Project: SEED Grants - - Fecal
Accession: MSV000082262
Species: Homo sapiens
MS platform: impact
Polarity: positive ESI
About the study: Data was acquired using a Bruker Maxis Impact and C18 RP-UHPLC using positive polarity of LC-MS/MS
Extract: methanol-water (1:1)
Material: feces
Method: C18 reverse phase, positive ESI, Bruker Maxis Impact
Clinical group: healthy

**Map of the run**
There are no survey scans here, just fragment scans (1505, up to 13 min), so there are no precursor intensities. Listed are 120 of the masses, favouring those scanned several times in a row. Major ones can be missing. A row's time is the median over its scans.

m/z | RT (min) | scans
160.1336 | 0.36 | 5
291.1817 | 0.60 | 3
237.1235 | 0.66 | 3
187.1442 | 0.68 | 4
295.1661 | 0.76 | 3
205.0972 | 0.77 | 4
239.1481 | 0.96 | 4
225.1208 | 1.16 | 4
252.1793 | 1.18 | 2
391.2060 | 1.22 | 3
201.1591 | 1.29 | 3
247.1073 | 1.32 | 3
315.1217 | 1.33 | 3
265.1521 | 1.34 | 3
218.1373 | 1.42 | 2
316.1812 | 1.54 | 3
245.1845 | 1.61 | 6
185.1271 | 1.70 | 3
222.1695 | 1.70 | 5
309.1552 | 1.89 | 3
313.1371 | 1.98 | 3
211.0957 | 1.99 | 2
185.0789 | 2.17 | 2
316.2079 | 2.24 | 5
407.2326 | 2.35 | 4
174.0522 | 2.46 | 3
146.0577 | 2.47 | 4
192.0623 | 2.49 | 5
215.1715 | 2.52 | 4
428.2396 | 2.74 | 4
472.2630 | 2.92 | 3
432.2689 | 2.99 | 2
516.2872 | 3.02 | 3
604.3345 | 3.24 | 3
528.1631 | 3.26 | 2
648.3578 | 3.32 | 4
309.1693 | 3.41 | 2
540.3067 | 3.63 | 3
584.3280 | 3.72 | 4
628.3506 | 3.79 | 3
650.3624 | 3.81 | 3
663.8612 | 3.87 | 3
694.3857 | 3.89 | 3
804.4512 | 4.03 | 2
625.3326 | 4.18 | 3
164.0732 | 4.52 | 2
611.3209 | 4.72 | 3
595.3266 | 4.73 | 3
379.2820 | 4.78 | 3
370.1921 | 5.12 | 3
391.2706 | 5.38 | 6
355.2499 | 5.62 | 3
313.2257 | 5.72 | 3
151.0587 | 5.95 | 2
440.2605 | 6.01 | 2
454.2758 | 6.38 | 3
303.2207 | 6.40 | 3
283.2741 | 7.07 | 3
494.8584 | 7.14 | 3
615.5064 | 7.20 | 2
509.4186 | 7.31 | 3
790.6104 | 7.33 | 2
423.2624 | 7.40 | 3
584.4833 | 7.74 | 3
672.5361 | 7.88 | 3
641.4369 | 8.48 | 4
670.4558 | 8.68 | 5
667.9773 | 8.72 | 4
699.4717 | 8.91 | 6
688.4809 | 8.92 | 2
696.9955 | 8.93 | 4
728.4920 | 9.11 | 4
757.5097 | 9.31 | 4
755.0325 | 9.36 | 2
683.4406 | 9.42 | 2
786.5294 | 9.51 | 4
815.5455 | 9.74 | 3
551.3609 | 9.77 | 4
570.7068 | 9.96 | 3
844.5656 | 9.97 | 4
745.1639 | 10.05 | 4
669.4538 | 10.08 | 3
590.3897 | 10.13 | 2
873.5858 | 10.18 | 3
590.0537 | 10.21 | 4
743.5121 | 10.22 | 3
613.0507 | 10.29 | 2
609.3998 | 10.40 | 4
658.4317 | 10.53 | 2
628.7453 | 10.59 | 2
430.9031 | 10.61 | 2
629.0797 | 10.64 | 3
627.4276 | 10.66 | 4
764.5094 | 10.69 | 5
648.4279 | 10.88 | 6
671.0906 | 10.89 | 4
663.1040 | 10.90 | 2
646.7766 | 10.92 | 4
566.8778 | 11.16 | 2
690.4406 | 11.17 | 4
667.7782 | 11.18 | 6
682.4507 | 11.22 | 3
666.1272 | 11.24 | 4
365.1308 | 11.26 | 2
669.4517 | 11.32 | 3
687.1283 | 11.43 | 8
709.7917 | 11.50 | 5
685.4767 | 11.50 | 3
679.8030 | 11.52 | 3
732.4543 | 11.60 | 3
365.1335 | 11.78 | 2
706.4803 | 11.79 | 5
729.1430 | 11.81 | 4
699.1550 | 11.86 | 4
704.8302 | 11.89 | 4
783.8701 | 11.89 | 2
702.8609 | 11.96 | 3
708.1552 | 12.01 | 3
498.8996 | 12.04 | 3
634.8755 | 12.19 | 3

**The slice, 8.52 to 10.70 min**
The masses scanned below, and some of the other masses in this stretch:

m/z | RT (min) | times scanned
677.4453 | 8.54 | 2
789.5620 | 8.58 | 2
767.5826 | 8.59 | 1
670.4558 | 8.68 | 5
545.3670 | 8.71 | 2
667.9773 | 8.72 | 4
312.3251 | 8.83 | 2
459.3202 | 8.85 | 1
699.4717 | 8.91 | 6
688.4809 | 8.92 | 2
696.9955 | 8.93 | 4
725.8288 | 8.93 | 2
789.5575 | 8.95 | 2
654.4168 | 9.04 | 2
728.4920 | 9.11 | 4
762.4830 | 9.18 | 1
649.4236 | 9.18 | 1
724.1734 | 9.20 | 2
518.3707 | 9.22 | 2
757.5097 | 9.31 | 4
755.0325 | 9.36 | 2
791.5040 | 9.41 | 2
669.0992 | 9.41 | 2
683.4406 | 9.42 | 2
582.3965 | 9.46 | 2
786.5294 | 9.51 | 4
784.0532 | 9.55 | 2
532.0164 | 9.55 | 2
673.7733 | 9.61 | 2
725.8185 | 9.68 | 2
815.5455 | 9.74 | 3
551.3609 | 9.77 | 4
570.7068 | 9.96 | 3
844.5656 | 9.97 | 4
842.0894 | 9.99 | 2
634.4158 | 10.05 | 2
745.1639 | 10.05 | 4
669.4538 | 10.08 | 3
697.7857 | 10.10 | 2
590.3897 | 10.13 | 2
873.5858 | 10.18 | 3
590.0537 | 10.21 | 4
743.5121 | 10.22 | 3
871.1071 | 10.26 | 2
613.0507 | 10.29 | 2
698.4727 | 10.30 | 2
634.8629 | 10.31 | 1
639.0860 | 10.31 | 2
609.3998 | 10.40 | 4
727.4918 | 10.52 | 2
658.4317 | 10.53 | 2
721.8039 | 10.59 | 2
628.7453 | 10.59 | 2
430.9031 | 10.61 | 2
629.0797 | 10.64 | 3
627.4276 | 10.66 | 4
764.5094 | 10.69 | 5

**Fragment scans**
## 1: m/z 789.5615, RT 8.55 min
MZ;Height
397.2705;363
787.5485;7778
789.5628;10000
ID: Tentative composition C48H78NaO7+.

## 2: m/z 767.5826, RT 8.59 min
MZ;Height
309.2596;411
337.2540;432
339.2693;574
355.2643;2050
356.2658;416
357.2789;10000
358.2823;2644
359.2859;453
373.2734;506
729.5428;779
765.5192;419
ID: Assigned product ions: 357.2789 C24H37O2+, 355.2643 C24H35O2+. C48H79O7+; most likely C48H78O7 as [M+H]+. No structure assigned.
Candidates for C48H78O7 [M+H]+, with the chance of each: CC(CCC(=O)OC1CCC2(C)C(CCC3C2CC(O)C2(C)C(C(C)CCC(=O)O)CCC32)C1)C1CCC2C3CCC4CC(O)CCC4(C)C3CC(O)C12C (11%) | CC(CCC(=O)OC1CCC2(C)C(C1)CC(O)C1C2CCC2(C)C(C(C)CCC(=O)O)CCC12)C1CCC2C3C(O)CC4CC(O)CCC4(C)C3CCC12C (5%) | none of these (84%)

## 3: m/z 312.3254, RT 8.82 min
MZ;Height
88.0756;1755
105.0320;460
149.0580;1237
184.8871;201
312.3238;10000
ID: C20H42NO+; most likely C20H41NO as [M+H]+. No structure assigned.

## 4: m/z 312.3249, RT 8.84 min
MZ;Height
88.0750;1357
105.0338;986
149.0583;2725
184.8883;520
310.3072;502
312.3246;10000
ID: Composition C20H42NO+; not identified further. A better scan would help confirm this.

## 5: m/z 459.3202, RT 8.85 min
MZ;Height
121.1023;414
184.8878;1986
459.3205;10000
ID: Tentative composition C30H44NaO2+. Another ion of the same compound would help confirm this.

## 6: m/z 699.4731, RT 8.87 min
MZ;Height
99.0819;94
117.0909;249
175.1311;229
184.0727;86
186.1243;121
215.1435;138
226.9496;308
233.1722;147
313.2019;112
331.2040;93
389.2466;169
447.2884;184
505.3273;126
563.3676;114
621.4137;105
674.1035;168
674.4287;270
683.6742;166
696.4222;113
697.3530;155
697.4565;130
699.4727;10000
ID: Unknown.

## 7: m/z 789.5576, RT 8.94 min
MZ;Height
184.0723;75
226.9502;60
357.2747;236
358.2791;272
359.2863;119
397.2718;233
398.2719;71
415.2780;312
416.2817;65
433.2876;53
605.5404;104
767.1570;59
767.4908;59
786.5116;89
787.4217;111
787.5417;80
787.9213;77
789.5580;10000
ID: Fragments: 415.2780 C24H40NaO4+, 357.2747 C22H38NaO2+. Tentative composition C48H78NaO7+.

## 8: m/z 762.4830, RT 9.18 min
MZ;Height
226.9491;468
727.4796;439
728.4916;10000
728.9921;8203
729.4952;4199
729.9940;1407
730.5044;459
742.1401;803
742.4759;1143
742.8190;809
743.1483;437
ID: Precursor loses HF to 742.4759, H2S to 728.4916.

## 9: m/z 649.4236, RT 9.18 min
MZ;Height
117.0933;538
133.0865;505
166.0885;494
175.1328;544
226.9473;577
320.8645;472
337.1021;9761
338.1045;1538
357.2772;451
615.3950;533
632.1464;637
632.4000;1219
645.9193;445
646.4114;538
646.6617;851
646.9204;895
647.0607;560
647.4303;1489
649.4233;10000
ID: Precursor loses NH3 to 632.4000. Formula candidates: C39H57N2O6+, score 0.25.

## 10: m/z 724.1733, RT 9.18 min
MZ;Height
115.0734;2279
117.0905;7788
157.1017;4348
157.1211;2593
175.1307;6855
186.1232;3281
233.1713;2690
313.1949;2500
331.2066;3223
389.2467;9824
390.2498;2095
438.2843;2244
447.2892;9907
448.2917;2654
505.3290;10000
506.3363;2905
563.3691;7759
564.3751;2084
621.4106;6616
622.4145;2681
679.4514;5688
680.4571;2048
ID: Unassigned.

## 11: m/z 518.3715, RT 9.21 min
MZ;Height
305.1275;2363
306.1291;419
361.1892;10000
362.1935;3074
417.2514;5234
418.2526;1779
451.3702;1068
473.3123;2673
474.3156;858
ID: Precursor loses C2H7N to 473.3123. Formula candidates: C27H52NO8+, score 0.25.

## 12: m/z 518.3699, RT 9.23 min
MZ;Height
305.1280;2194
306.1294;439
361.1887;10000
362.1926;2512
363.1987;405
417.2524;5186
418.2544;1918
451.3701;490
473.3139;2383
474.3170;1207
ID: Precursor loses C2H7N to 473.3139. Formula candidates: C27H52NO8+, score 0.32.

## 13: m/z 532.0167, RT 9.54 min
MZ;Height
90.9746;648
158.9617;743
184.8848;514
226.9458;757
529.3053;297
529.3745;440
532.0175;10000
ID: Likely inorganic or metal-containing ion.

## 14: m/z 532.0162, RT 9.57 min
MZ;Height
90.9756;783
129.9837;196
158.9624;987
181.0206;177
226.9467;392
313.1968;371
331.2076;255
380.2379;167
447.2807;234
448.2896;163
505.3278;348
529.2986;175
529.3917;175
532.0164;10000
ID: Likely inorganic or metal-containing ion. A better scan would help confirm this.

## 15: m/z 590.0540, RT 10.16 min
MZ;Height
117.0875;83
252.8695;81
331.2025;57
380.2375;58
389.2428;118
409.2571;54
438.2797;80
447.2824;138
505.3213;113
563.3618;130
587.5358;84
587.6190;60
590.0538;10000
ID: Likely inorganic or metal-containing ion. A better scan would help confirm this.

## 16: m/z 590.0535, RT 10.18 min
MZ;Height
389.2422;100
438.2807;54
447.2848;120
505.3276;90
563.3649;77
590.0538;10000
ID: Likely inorganic or metal-containing ion. A better scan would help confirm this.

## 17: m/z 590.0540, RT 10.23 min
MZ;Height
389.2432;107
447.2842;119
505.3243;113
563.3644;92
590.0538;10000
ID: Likely inorganic or metal-containing ion. A better scan would help confirm this.

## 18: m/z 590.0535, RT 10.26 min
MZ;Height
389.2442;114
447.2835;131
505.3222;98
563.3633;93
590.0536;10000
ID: Likely inorganic or metal-containing ion. A better scan would help confirm this.

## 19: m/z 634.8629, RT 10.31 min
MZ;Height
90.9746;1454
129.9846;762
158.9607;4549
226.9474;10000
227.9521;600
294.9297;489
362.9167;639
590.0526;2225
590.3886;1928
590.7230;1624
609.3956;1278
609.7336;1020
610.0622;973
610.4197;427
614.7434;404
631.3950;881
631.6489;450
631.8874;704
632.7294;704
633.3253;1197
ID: Likely inorganic or metal-containing ion.

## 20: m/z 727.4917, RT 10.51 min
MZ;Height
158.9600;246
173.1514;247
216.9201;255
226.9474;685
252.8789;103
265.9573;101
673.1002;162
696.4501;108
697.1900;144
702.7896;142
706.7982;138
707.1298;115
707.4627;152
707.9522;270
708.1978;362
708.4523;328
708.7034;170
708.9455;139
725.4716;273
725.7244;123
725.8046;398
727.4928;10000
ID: Precursor loses CH5N to 696.4501.

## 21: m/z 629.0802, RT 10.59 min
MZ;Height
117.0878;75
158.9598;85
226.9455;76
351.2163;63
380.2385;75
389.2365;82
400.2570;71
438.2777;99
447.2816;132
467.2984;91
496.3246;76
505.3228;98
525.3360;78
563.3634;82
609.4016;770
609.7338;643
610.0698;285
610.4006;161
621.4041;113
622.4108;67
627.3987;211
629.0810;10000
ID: Likely inorganic or metal-containing ion. A better scan would help confirm this.

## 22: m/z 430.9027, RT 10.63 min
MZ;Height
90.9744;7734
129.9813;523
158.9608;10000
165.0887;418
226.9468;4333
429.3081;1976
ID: Likely inorganic or metal-containing ion.

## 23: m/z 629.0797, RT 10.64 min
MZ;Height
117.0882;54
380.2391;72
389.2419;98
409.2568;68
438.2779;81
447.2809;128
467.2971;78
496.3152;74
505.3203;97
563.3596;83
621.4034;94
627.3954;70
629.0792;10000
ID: Likely inorganic or metal-containing ion. A better scan would help confirm this.

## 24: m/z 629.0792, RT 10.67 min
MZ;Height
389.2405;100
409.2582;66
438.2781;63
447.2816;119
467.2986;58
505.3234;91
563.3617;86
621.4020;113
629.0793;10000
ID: Likely inorganic or metal-containing ion. A better scan would help confirm this.

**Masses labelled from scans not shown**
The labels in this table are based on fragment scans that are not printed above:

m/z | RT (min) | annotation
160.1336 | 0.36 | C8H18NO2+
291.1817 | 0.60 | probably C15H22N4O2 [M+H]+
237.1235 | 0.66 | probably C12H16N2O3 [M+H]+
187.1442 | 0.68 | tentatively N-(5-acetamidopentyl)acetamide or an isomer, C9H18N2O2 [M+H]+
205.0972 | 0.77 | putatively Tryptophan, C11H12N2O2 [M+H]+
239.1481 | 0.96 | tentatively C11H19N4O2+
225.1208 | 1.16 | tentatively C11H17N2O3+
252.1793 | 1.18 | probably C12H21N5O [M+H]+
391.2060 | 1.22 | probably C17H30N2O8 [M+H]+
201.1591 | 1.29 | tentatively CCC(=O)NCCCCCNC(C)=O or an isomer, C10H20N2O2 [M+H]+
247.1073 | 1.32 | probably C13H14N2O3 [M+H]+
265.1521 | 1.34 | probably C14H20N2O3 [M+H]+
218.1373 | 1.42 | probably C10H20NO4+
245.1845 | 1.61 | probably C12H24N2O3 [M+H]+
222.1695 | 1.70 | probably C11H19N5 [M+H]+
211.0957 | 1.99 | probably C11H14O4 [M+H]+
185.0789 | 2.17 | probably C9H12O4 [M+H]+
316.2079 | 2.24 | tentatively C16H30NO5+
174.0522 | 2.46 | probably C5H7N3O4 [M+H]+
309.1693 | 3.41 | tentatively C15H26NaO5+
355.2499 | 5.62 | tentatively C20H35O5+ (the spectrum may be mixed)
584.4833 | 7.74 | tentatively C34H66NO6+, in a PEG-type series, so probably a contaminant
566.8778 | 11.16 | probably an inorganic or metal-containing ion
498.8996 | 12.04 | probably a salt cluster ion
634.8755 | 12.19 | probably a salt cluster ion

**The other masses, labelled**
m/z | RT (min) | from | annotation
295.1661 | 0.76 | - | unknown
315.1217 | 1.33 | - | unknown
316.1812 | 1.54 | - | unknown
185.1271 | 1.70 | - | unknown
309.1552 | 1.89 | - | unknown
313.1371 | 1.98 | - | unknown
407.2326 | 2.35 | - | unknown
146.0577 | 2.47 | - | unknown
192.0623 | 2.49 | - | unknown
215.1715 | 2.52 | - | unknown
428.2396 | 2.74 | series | likely an ethoxylated polymer, in a series 44.026 Da apart in neutral mass
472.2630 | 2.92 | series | likely an ethoxylated polymer, in a series 44.026 Da apart in neutral mass
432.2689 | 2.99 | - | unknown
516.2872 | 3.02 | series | likely an ethoxylated polymer, in a series 44.026 Da apart in neutral mass
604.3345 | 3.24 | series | likely an ethoxylated polymer, in a series 44.026 Da apart in neutral mass
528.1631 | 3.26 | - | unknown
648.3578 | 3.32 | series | likely an ethoxylated polymer, in a series 44.026 Da apart in neutral mass
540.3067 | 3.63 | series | likely an ethoxylated polymer, in a series 44.026 Da apart in neutral mass
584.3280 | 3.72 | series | likely an ethoxylated polymer, in a series 44.026 Da apart in neutral mass
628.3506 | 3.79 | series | likely an ethoxylated polymer, in a series 44.026 Da apart in neutral mass
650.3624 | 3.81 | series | likely an ethoxylated polymer, in a series 44.026 Da apart in neutral mass
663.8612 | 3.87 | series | likely an ethoxylated polymer, in a series 44.026 Da apart in neutral mass
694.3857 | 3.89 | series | likely an ethoxylated polymer, in a series 44.026 Da apart in neutral mass
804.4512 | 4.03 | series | likely an ethoxylated polymer, in a series 44.026 Da apart in neutral mass
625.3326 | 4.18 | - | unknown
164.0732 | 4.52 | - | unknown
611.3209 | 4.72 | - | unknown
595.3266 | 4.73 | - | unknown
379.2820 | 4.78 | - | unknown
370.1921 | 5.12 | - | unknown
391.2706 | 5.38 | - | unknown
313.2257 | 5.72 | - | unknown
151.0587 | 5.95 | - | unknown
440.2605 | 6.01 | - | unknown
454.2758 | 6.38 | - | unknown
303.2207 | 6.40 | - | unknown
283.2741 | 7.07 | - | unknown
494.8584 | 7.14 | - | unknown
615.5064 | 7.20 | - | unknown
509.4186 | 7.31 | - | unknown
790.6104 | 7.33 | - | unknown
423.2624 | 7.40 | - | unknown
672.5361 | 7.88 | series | likely an ethoxylated polymer, in a series 44.026 Da apart in neutral mass
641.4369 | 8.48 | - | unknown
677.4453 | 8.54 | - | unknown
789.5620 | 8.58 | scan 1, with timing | probably [M+Na]+ of the molecule that gives 767.5826 (C48H78O7)
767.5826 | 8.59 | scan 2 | probably C48H78O7 [M+H]+
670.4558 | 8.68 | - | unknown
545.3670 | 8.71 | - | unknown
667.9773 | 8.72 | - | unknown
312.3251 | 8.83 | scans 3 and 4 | probably C20H41NO [M+H]+
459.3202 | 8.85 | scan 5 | tentatively C30H44NaO2+
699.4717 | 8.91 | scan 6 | unknown
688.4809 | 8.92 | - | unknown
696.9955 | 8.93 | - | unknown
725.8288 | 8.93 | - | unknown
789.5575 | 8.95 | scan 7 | tentatively C48H78NaO7+
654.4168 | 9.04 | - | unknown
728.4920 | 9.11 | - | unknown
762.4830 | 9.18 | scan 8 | unknown
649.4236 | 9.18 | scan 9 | unknown
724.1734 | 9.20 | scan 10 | unknown
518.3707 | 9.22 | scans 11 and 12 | unknown
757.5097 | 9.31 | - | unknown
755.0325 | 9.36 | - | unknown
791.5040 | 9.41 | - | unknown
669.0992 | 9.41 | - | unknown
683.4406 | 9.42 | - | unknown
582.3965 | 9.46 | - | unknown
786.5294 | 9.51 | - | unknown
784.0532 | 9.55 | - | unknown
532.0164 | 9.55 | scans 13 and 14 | probably an inorganic or metal-containing ion
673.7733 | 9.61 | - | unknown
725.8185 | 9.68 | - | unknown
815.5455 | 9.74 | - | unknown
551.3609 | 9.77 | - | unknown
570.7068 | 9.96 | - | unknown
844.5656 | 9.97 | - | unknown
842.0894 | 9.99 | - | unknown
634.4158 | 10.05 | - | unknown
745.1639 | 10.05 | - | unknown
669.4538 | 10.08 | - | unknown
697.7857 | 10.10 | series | likely an ethoxylated polymer, in a series 44.026 Da apart in neutral mass
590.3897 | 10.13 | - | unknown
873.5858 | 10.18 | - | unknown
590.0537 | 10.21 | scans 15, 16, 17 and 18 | probably an inorganic or metal-containing ion
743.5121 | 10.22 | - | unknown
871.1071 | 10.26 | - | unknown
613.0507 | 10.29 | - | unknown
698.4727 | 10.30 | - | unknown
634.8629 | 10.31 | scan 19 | probably an inorganic or metal-containing ion
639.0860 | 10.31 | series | likely an ethoxylated polymer, in a series 44.026 Da apart in neutral mass
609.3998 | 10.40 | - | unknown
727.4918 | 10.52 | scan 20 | unknown
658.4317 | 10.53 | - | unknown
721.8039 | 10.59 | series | likely an ethoxylated polymer, in a series 44.026 Da apart in neutral mass
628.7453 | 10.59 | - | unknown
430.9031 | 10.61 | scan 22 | probably an inorganic or metal-containing ion
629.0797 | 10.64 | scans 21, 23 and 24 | probably an inorganic or metal-containing ion
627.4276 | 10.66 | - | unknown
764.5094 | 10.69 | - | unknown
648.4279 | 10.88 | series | likely an ethoxylated polymer, in a series 44.026 Da apart in neutral mass
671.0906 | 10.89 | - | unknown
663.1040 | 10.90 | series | likely an ethoxylated polymer, in a series 44.026 Da apart in neutral mass
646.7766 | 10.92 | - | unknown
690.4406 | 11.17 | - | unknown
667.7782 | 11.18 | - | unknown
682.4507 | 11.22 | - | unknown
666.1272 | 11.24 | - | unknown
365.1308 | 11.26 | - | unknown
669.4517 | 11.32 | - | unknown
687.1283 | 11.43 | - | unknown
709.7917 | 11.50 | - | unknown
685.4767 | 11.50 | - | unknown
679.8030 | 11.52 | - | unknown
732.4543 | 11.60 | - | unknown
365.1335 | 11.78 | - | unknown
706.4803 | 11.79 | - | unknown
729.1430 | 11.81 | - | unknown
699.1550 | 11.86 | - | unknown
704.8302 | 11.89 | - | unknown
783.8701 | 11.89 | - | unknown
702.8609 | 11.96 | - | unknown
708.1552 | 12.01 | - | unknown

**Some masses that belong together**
- At 8.59 min, 2 masses probably come from one molecule, C48H78O7: 767.5826 [M+H]+ and 789.5620 [M+Na]+.